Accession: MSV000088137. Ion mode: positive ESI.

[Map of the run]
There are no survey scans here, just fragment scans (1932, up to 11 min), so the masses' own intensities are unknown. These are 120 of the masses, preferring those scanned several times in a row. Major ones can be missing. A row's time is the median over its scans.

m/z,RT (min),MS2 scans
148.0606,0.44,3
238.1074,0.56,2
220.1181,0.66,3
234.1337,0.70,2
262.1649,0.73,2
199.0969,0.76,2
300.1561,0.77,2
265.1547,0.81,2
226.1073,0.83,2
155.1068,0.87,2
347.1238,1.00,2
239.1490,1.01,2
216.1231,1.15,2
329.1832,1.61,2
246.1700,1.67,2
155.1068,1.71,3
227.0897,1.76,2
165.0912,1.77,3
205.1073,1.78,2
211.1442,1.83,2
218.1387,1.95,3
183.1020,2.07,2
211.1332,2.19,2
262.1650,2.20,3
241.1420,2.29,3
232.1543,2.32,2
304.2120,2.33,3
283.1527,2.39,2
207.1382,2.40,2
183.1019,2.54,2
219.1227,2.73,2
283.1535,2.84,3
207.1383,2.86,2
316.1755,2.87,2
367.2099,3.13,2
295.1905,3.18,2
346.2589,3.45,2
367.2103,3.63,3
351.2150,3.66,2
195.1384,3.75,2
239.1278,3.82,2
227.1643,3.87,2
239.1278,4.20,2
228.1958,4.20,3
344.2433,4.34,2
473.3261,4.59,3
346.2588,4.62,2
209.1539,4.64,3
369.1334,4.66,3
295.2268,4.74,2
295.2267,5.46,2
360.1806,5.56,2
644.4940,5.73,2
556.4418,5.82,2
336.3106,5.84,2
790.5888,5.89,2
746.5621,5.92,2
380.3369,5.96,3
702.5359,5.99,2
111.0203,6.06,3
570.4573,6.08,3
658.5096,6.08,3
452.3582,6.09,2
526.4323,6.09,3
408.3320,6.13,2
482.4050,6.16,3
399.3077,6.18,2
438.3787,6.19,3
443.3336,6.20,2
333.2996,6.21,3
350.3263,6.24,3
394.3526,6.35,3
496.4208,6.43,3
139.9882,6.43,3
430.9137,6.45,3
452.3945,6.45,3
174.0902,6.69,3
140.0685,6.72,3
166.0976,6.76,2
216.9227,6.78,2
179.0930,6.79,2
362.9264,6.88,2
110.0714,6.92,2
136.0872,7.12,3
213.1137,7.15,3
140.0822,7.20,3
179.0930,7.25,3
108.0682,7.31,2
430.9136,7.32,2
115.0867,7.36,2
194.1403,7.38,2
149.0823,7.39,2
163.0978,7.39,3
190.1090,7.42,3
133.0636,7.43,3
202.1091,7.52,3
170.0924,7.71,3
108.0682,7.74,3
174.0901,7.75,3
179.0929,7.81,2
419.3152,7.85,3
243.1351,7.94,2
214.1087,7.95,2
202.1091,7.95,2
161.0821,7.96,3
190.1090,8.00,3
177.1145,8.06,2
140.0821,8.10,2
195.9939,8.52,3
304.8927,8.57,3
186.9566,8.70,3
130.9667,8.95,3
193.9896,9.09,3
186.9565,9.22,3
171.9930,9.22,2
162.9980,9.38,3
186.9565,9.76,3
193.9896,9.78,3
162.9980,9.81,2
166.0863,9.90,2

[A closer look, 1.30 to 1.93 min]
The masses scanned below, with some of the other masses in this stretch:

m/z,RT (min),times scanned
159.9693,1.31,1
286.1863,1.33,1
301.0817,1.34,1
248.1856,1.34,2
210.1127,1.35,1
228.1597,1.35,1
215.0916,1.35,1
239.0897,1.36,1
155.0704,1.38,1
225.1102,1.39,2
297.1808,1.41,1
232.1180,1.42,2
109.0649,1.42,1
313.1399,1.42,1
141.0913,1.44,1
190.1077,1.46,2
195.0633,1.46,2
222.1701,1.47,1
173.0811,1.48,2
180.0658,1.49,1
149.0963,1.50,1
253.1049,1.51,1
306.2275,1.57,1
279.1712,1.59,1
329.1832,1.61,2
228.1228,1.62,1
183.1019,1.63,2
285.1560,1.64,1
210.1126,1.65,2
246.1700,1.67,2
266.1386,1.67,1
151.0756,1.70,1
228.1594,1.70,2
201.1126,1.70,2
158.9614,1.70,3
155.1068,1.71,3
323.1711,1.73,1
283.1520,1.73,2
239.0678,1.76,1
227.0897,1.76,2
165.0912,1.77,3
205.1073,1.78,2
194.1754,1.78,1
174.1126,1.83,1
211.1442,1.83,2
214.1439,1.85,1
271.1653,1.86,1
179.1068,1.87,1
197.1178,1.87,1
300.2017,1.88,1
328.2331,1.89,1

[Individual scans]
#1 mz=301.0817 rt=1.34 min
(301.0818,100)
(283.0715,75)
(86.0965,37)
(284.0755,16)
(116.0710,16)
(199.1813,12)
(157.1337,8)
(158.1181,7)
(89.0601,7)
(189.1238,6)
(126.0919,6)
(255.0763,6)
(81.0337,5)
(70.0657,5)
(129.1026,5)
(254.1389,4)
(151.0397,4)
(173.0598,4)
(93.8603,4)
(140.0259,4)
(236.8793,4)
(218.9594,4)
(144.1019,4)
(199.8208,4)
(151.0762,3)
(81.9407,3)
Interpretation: C15H13N2O5+; most likely C15H12N2O5 as [M+H]+. No structure assigned.

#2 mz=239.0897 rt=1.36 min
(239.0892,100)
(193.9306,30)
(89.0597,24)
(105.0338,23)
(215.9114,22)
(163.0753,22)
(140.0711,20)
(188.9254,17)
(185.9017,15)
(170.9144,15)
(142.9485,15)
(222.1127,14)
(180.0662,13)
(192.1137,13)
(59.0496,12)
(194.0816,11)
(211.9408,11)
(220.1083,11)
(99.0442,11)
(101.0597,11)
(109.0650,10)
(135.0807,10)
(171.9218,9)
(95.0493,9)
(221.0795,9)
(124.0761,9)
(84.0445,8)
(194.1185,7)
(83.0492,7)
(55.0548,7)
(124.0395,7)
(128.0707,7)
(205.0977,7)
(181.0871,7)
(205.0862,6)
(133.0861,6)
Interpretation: Losses from the precursor: H2O to 221.0795. By mass alone: 135.0807 C9H11O+, 133.0861 C6H13O3+, 128.0707 C6H10NO2+, 109.0650 C7H9O+, 101.0597 C5H9O2+, 99.0442 C5H7O2+, 95.0493 C6H7O+, 89.0597 C4H9O2+, 84.0445 C4H6NO+, 83.0492 C5H7O+, 59.0496 C3H7O+, 55.0548 C4H7+. No formula scored well. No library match.

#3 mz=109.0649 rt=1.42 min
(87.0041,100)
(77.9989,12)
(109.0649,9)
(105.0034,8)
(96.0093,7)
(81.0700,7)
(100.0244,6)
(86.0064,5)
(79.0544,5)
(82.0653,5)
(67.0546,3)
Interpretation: Ion formula C7H9O+; adduct and structure open. Possibly formed in the source. Some main peaks are unassigned, so the spectrum may be mixed.

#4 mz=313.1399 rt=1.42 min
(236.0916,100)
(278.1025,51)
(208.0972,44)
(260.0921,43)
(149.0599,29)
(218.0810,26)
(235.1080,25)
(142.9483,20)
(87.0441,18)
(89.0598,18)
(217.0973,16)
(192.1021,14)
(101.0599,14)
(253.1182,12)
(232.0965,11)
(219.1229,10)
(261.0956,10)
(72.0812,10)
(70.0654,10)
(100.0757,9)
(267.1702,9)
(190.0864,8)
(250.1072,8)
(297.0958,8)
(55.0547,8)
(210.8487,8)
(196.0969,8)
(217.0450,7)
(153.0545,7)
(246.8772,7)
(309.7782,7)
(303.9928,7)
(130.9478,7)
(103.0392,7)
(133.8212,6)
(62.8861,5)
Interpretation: C14H21N2O6+; most likely C14H17NO6 as [M+NH4]+. No structure assigned.
Fragment ions:
55.0547 C4H7+
70.0654 C4H8N+
72.0812 C4H10N+
87.0441 C4H7O2+
89.0598 C4H9O2+
100.0757 C5H10NO+
101.0599 C5H9O2+
103.0392 C4H7O3+
149.0599 C9H9O2+ (loss of C5H12N2O4)
153.0545 C8H9O3+ (loss of C6H12N2O3)
190.0864 C11H12NO2+ (loss of C3H9NO4)
192.1021 C11H14NO2+ (loss of C3H7NO4)
196.0969 C10H14NO3+ (loss of C4H7NO3)
208.0972 C11H14NO3+ (loss of C3H7NO3)
217.0450 C7H9N2O6+ (loss of C7H12)
217.0973 C12H13N2O2+
218.0810 C12H12NO3+
219.1229 C10H19O5+ (loss of C4H2N2O)
232.0965 C13H14NO3+
235.1080 C12H15N2O3+ (loss of C2H6O3)
236.0916 C12H14NO4+ (loss of C2H7NO2)
250.1072 C13H16NO4+ (loss of CH5NO2)
253.1182 C12H17N2O4+ (loss of C2H4O2)
260.0921 C14H14NO4+ (loss of 2 H2O + NH3)
278.1025 C14H16NO5+ (loss of H2O + NH3)

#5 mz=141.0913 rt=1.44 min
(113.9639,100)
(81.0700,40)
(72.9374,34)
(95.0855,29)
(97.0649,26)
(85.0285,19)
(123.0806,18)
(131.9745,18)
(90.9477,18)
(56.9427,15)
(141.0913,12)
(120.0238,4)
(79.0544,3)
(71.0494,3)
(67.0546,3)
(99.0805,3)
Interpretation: Ion formula C8H13O2+; adduct and structure open. Some main peaks are unassigned, so the spectrum may be mixed.

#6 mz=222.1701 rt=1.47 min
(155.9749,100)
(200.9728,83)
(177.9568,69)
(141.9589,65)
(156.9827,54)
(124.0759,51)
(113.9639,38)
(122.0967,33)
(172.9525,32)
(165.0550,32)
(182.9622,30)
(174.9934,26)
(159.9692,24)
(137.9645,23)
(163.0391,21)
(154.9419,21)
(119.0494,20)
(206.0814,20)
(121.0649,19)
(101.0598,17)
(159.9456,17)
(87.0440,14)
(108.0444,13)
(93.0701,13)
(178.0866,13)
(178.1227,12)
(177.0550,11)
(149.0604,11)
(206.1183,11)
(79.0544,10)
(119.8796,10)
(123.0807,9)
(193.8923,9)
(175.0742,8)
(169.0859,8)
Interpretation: Ion formula probably C10H24NO4+. This ion alone may not settle the call. Some main peaks are unassigned, so the spectrum may be mixed.

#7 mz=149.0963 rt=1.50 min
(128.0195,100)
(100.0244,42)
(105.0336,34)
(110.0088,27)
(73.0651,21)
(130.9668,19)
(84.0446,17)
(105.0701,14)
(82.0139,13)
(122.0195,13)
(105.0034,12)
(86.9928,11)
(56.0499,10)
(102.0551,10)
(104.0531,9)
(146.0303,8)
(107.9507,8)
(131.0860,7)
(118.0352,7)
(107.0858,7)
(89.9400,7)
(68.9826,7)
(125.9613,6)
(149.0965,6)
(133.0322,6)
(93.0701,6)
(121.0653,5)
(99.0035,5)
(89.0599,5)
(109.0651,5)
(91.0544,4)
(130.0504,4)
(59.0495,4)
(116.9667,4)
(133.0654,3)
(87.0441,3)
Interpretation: Ion formula probably C10H13O+. Some main peaks are unassigned, so the spectrum may be mixed.

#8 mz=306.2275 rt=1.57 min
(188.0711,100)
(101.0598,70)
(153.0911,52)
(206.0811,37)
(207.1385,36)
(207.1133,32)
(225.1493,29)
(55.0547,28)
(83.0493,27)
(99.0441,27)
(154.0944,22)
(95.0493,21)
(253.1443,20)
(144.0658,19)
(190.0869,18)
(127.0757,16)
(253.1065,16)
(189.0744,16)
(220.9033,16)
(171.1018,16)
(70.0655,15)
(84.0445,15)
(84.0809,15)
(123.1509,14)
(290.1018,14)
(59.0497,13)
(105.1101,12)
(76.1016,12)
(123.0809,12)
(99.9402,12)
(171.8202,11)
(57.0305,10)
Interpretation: C15H32NO5+; most likely C15H28O5 as [M+NH4]+. No structure assigned. A better scan would help confirm this.
Fragment ions:
55.0547 C4H7+
59.0497 C3H7O+
83.0493 C5H7O+
95.0493 C6H7O+
99.0441 C5H7O2+
101.0598 C5H9O2+
123.0809 C8H11O+
127.0757 C7H11O2+
153.0911 C9H13O2+
207.1385 C13H19O2+
225.1493 C13H21O3+

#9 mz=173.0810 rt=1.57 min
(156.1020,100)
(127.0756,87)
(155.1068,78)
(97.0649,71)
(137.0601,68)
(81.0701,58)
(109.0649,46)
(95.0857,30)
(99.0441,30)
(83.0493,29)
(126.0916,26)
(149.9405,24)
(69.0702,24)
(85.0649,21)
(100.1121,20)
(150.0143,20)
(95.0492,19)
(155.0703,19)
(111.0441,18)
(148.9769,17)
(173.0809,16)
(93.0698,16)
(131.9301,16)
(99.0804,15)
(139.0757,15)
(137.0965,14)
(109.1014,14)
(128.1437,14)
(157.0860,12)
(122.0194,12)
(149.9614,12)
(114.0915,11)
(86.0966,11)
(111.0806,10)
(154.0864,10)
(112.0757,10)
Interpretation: Losses from the precursor: H2O to 155.0703, 2 H2O to 137.0601, CH2O2 to 127.0756, CH2O2 + H2O to 109.0649. By mass alone: 157.0860 C8H13O3+, 155.0703 C8H11O3+, 127.0756 C7H11O2+, 112.0757 C6H10NO+, 111.0806 C7H11O+, 111.0441 C6H7O2+, 109.0649 C7H9O+, 99.0804 C6H11O+, 99.0441 C5H7O2+, 97.0649 C6H9O+, 95.0857 C7H11+, 95.0492 C6H7O+, 93.0698 C7H9+, 85.0649 C5H9O+, 83.0493 C5H7O+, 81.0701 C6H9+, 69.0702 C5H9+. No formula scored well. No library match.

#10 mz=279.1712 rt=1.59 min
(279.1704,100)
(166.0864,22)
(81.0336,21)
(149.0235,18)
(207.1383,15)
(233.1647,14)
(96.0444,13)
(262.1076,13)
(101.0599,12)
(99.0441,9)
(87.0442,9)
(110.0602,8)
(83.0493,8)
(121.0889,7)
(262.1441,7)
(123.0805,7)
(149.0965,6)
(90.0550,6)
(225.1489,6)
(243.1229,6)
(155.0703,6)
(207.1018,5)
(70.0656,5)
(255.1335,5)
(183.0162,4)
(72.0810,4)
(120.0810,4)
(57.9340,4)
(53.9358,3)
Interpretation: C15H23N2O3+; most likely C15H22N2O3 as [M+H]+. No structure assigned. A better scan would help confirm this.
Fragment ions:
70.0656 C4H8N+
72.0810 C4H10N+
81.0336 C5H5O+ (loss of C10H18N2O2)
83.0493 C5H7O+ (loss of C10H16N2O2)
87.0442 C4H7O2+ (loss of C11H16N2O)
90.0550 C3H8NO2+ (loss of C12H15NO)
96.0444 C5H6NO+ (loss of C10H17NO2)
99.0441 C5H7O2+ (loss of C10H16N2O)
101.0599 C5H9O2+ (loss of C10H14N2O)
110.0602 C6H8NO+ (loss of C9H15NO2)
120.0810 C8H10N+ (loss of C7H13NO3)
121.0889 C8H11N+•
123.0805 C8H11O+ (loss of C7H12N2O2)
149.0235 C8H5O3+ (loss of C7H18N2)
149.0965 C10H13O+ (loss of C5H10N2O2)
155.0703 C8H11O3+ (loss of C7H12N2)
166.0864 C9H12NO2+ (loss of C6H11NO)
207.1018 C12H15O3+ (loss of C3H8N2)
207.1383 C13H19O2+ (loss of C2H4N2O)
225.1489 C13H21O3+ (loss of C2H2N2)
233.1647 C14H21N2O+ (loss of CH2O2)
262.1441 C15H20NO3+ (loss of NH3)
279.1704 precursor

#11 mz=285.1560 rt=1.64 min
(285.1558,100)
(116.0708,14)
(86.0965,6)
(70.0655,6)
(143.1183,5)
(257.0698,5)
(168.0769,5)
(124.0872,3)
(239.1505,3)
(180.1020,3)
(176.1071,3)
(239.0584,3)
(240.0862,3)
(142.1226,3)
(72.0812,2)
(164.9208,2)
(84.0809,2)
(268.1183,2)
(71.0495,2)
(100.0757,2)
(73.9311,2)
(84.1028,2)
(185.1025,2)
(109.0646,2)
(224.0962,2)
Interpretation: Ion formula probably C12H21N4O4+. A better scan would help confirm this.
Fragment ions:
70.0655 C4H8N+
71.0495 C4H7O+
72.0812 C4H10N+
84.0809 C5H10N+
86.0965 C5H12N+ (loss of C7H9N3O4)
100.0757 C5H10NO+ (loss of C7H11N3O3)
109.0646 C7H9O+ (loss of C5H12N4O3)
116.0708 C5H10NO2+ (loss of C7H11N3O2)
124.0872 C6H10N3+ (loss of C6H11NO4)
142.1226 C8H16NO+ (loss of C4H5N3O3)
143.1183 C7H15N2O+ (loss of C5H6N2O3)
168.0769 C7H10N3O2+ (loss of C5H11NO2)
176.1071 C11H14NO+ (loss of CH7N3O3)
180.1020 C10H14NO2+ (loss of C2H7N3O2)
239.1505 C11H19N4O2+ (loss of CH2O2)
285.1558 precursor

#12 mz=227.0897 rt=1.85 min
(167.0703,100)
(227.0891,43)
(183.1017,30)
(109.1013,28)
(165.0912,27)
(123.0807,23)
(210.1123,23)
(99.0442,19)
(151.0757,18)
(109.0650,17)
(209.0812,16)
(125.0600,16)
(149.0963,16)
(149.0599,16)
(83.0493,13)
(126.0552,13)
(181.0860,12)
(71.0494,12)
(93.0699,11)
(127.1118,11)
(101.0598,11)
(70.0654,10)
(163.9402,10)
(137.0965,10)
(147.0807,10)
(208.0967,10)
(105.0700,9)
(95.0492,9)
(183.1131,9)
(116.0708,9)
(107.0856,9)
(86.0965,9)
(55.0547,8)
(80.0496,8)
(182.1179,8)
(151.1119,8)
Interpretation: By mass alone: 151.1119 C10H15O+, 149.0963 C10H13O+, 127.1118 C8H15O+, 125.0600 C7H9O2+, 123.0807 C8H11O+, 116.0708 C5H10NO2+, 109.1013 C8H13+, 109.0650 C7H9O+, 107.0856 C8H11+, 105.0700 C8H9+, 101.0598 C5H9O2+, 99.0442 C5H7O2+, 95.0492 C6H7O+, 93.0699 C7H9+, 83.0493 C5H7O+, 80.0496 C5H6N+, 71.0494 C4H7O+, 70.0654 C4H8N+, 55.0547 C4H7+. No formula scored well. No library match.

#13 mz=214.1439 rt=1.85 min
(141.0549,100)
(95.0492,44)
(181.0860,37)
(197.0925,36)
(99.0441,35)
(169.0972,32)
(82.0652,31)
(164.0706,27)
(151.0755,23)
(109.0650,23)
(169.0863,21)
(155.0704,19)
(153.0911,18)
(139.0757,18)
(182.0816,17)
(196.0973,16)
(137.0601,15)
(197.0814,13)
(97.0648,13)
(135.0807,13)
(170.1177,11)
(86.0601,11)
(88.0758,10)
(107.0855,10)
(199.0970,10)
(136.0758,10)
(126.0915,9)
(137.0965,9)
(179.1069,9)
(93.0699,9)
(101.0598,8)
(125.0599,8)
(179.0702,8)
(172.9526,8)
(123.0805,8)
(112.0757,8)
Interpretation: Ion formula probably C11H20NO3+.
Fragment ions:
93.0699 C7H9+ (loss of C4H11NO3)
95.0492 C6H7O+ (loss of C5H13NO2)
97.0648 C6H9O+ (loss of C5H11NO2)
99.0441 C5H7O2+ (loss of C6H13NO)
101.0598 C5H9O2+ (loss of C6H11NO)
107.0855 C8H11+ (loss of C3H9NO3)
109.0650 C7H9O+ (loss of C4H11NO2)
123.0805 C8H11O+ (loss of C3H9NO2)
125.0599 C7H9O2+ (loss of C4H11NO)
135.0807 C9H11O+
137.0601 C8H9O2+
137.0965 C9H13O+ (loss of C2H7NO2)
139.0757 C8H11O2+ (loss of C3H9NO)
141.0549 C7H9O3+ (loss of C4H11N)
151.0755 C9H11O2+
153.0911 C9H13O2+ (loss of C2H7NO)
155.0704 C8H11O3+ (loss of C3H9N)
169.0863 C9H13O3+ (loss of C2H7N)
170.1177 C9H16NO2+ (loss of C2H4O)
179.1069 C11H15O2+ (loss of H2O + NH3)

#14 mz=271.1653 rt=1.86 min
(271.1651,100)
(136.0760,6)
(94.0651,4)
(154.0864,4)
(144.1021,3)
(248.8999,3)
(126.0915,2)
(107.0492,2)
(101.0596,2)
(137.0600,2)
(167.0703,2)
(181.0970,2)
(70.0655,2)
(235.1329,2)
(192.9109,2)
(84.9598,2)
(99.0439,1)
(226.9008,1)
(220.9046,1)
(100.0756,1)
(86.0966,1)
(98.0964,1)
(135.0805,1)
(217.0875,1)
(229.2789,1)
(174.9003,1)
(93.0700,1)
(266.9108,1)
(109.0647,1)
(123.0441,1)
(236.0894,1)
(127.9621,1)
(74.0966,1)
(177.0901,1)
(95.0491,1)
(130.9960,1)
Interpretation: Ion formula probably C13H23N2O4+. A better scan would help confirm this.
Fragment ions:
70.0655 C4H8N+
74.0966 C4H12N+ (loss of C9H11NO4)
86.0966 C5H12N+ (loss of C8H11NO4)
93.0700 C7H9+ (loss of C6H14N2O4)
94.0651 C6H8N+ (loss of C7H15NO4)
95.0491 C6H7O+ (loss of C7H16N2O3)
98.0964 C6H12N+ (loss of C7H11NO4)
99.0439 C5H7O2+ (loss of C8H16N2O2)
100.0756 C5H10NO+ (loss of C8H13NO3)
101.0596 C5H9O2+ (loss of C8H14N2O2)
107.0492 C7H7O+ (loss of C6H16N2O3)
109.0647 C7H9O+ (loss of C6H14N2O3)
123.0441 C7H7O2+ (loss of C6H16N2O2)
126.0915 C7H12NO+ (loss of C6H11NO3)
135.0805 C9H11O+ (loss of C4H12N2O3)
136.0760 C8H10NO+ (loss of C5H13NO3)
137.0600 C8H9O2+ (loss of C5H14N2O2)
144.1021 C7H14NO2+ (loss of C6H9NO2)
154.0864 C8H12NO2+ (loss of C5H11NO2)
167.0703 C9H11O3+ (loss of C4H12N2O)
181.0970 C9H13N2O2+ (loss of C4H10O2)
271.1651 precursor

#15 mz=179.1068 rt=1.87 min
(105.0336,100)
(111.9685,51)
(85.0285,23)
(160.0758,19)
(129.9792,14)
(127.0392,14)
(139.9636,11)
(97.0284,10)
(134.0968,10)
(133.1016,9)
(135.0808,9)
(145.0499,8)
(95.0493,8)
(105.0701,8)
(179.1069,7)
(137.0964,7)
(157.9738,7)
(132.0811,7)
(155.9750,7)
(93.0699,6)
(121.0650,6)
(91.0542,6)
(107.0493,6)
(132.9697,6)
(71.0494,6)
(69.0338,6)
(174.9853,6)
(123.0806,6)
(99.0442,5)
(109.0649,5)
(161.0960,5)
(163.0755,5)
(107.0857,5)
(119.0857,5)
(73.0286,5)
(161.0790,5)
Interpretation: C11H15O2+; most likely C11H14O2 as [M+H]+. No structure assigned.
Fragment ions:
69.0338 C4H5O+ (loss of C7H10O)
71.0494 C4H7O+ (loss of C7H8O)
73.0286 C3H5O2+ (loss of C8H10)
85.0285 C4H5O2+ (loss of C7H10)
91.0542 C7H7+ (loss of C4H8O2)
93.0699 C7H9+ (loss of C4H6O2)
95.0493 C6H7O+ (loss of C5H8O)
97.0284 C5H5O2+ (loss of C6H10)
99.0442 C5H7O2+ (loss of C6H8)
105.0336 C7H5O+ (loss of C4H10O)
105.0701 C8H9+ (loss of C3H6O2)
107.0493 C7H7O+ (loss of C4H8O)
107.0857 C8H11+ (loss of C3H4O2)
109.0649 C7H9O+ (loss of C4H6O)
119.0857 C9H11+ (loss of C2H4O2)
121.0650 C8H9O+ (loss of C3H6O)
123.0806 C8H11O+ (loss of C3H4O)
133.1016 C10H13+ (loss of CH2O2)
135.0808 C9H11O+ (loss of C2H4O)
137.0964 C9H13O+ (loss of C2H2O)
161.0960 C11H13O+ (loss of H2O)
163.0755 C10H11O2+ (loss of CH4)
179.1069 precursor

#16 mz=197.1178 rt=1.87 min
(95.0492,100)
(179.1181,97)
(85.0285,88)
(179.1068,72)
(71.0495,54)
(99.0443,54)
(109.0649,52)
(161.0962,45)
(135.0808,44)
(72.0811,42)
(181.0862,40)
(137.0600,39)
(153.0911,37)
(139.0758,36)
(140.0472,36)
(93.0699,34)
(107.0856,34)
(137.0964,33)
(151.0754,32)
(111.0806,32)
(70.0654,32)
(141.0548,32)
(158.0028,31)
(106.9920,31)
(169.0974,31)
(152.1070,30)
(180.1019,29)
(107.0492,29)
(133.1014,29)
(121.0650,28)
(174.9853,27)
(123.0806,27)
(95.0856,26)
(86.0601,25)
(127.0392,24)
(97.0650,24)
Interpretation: Losses from the precursor: H2O to 179.1068, 2 H2O to 161.0962, C2H6O to 151.0754, C2H4O2 to 137.0964. By mass alone: 169.0974 C8H13N2O2+, 152.1070 C9H14NO+, 141.0548 C7H9O3+, 137.0964 C9H13O+, 135.0808 C9H11O+, 133.1014 C10H13+, 127.0392 C6H7O3+, 123.0806 C8H11O+, 121.0650 C8H9O+, 111.0806 C7H11O+, 109.0649 C7H9O+, 107.0856 C8H11+, 107.0492 C7H7O+, 99.0443 C5H7O2+, 97.0650 C6H9O+, 95.0856 C7H11+, 95.0492 C6H7O+, 93.0699 C7H9+, 85.0285 C4H5O2+, 72.0811 C4H10N+, 71.0495 C4H7O+. No formula scored well. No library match.

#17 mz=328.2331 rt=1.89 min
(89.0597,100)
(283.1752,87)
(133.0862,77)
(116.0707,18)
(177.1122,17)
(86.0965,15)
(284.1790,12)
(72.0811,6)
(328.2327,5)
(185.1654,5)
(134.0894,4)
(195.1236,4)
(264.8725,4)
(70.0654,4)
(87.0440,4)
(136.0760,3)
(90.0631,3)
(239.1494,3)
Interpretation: Ion formula probably C14H34NO7+.
Fragment ions:
89.0597 C4H9O2+
133.0862 C6H13O3+
177.1122 C8H17O4+
283.1752 C12H27O7+ (loss of C2H7N)
328.2327 precursor
Chance of each structure for C14H30O7 [M+NH4]+:
CCOCCOCCOCCOCCOCCOCCO (38%)
something else (62%)

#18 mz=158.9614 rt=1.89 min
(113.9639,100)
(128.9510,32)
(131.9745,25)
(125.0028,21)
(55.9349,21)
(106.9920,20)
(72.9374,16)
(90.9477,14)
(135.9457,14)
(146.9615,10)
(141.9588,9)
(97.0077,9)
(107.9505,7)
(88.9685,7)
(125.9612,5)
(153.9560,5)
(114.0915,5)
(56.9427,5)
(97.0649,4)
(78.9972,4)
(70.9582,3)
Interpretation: Likely salt cluster ion.

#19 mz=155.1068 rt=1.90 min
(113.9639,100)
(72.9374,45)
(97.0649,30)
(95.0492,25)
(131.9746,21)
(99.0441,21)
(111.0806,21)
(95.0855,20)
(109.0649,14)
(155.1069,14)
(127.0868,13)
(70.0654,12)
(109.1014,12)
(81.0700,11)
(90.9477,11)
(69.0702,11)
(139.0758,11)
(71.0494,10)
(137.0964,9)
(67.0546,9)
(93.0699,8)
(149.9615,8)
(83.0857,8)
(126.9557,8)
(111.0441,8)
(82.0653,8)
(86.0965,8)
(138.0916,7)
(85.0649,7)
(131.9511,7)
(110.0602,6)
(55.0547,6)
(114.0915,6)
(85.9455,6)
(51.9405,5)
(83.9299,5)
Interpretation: Losses from the precursor: CH2O2 to 109.1014, C2H6O to 109.0649, C4H8 to 99.0441, C2H4O2 to 95.0855. By mass alone: 139.0758 C8H11O2+, 137.0964 C9H13O+, 127.0868 C6H11N2O+, 114.0915 C6H12NO+, 111.0806 C7H11O+, 111.0441 C6H7O2+, 110.0602 C6H8NO+, 109.1014 C8H13+, 109.0649 C7H9O+, 99.0441 C5H7O2+, 97.0649 C6H9O+, 95.0855 C7H11+, 95.0492 C6H7O+, 93.0699 C7H9+, 86.0965 C5H12N+, 85.0649 C5H9O+, 83.0857 C6H11+, 82.0653 C5H8N+, 81.0700 C6H9+, 71.0494 C4H7O+, 69.0702 C5H9+, 67.0546 C5H7+, 55.0547 C4H7+. No formula scored well. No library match.

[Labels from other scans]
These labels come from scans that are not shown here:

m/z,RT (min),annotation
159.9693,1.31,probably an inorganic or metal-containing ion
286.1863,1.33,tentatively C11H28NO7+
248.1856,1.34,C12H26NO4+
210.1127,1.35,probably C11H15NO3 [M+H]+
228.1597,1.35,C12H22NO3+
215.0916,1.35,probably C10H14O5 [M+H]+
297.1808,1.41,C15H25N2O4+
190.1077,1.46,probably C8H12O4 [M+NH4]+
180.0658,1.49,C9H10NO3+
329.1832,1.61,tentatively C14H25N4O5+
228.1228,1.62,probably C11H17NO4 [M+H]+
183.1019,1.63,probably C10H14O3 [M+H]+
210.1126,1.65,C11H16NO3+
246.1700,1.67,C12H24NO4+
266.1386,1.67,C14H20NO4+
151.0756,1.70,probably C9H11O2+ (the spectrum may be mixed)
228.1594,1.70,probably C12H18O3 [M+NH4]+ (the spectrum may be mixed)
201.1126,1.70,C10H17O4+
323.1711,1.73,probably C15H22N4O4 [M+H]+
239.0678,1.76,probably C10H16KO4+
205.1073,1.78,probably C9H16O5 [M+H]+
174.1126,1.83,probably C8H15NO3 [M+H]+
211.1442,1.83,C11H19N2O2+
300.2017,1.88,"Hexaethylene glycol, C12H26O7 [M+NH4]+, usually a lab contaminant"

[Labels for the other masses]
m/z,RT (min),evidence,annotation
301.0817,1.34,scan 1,probably C15H12N2O5 [M+H]+
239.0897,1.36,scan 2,unlabelled
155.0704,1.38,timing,probably [M+H-H2O]+ of the molecule that gives 190.1077 (C8H12O4)
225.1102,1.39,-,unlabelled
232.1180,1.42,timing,probably [M+NH4]+ of the molecule that gives 215.0916 (C10H14O5)
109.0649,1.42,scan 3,probably C7H9O+ (the spectrum may be mixed)
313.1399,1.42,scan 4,probably C14H17NO6 [M+NH4]+
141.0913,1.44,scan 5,probably C8H13O2+ (the spectrum may be mixed)
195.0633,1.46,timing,probably [M+Na]+ of the molecule that gives 190.1077 (C8H12O4)
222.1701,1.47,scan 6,tentatively C10H24NO4+ (the spectrum may be mixed)
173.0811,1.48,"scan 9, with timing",probably [M+H]+ of the molecule that gives 190.1077 (C8H12O4)
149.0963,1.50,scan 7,tentatively C10H13O+ (the spectrum may be mixed)
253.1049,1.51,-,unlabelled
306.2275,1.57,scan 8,probably C15H28O5 [M+NH4]+
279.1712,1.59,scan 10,probably C15H22N2O3 [M+H]+
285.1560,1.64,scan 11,tentatively C12H21N4O4+
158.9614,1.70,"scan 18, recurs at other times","probably a salt cluster ion (perhaps background, or a peak's tail)"
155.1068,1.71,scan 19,unlabelled
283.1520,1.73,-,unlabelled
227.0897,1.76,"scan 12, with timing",probably [M+Na]+ of the molecule that gives 205.1073 (C9H16O5)
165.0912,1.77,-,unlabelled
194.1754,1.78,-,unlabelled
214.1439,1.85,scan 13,tentatively C11H20NO3+
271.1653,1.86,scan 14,tentatively C13H23N2O4+
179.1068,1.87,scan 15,probably C11H14O2 [M+H]+
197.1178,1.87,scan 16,unlabelled
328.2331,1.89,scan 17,tentatively C14H34NO7+

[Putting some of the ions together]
- At 1.35 min, 2 masses probably come from one molecule, C10H14O5: 215.0916 [M+H]+ and 232.1180 [M+NH4]+.
- At 1.46 min, 4 masses probably come from one molecule, C8H12O4: 190.1077 [M+NH4]+, 173.0811 [M+H]+, 195.0633 [M+Na]+ and 155.0704 [M+H-H2O]+.
- At 1.78 min, 2 masses probably come from one molecule, C9H16O5: 205.1073 [M+H]+ and 227.0897 [M+Na]+.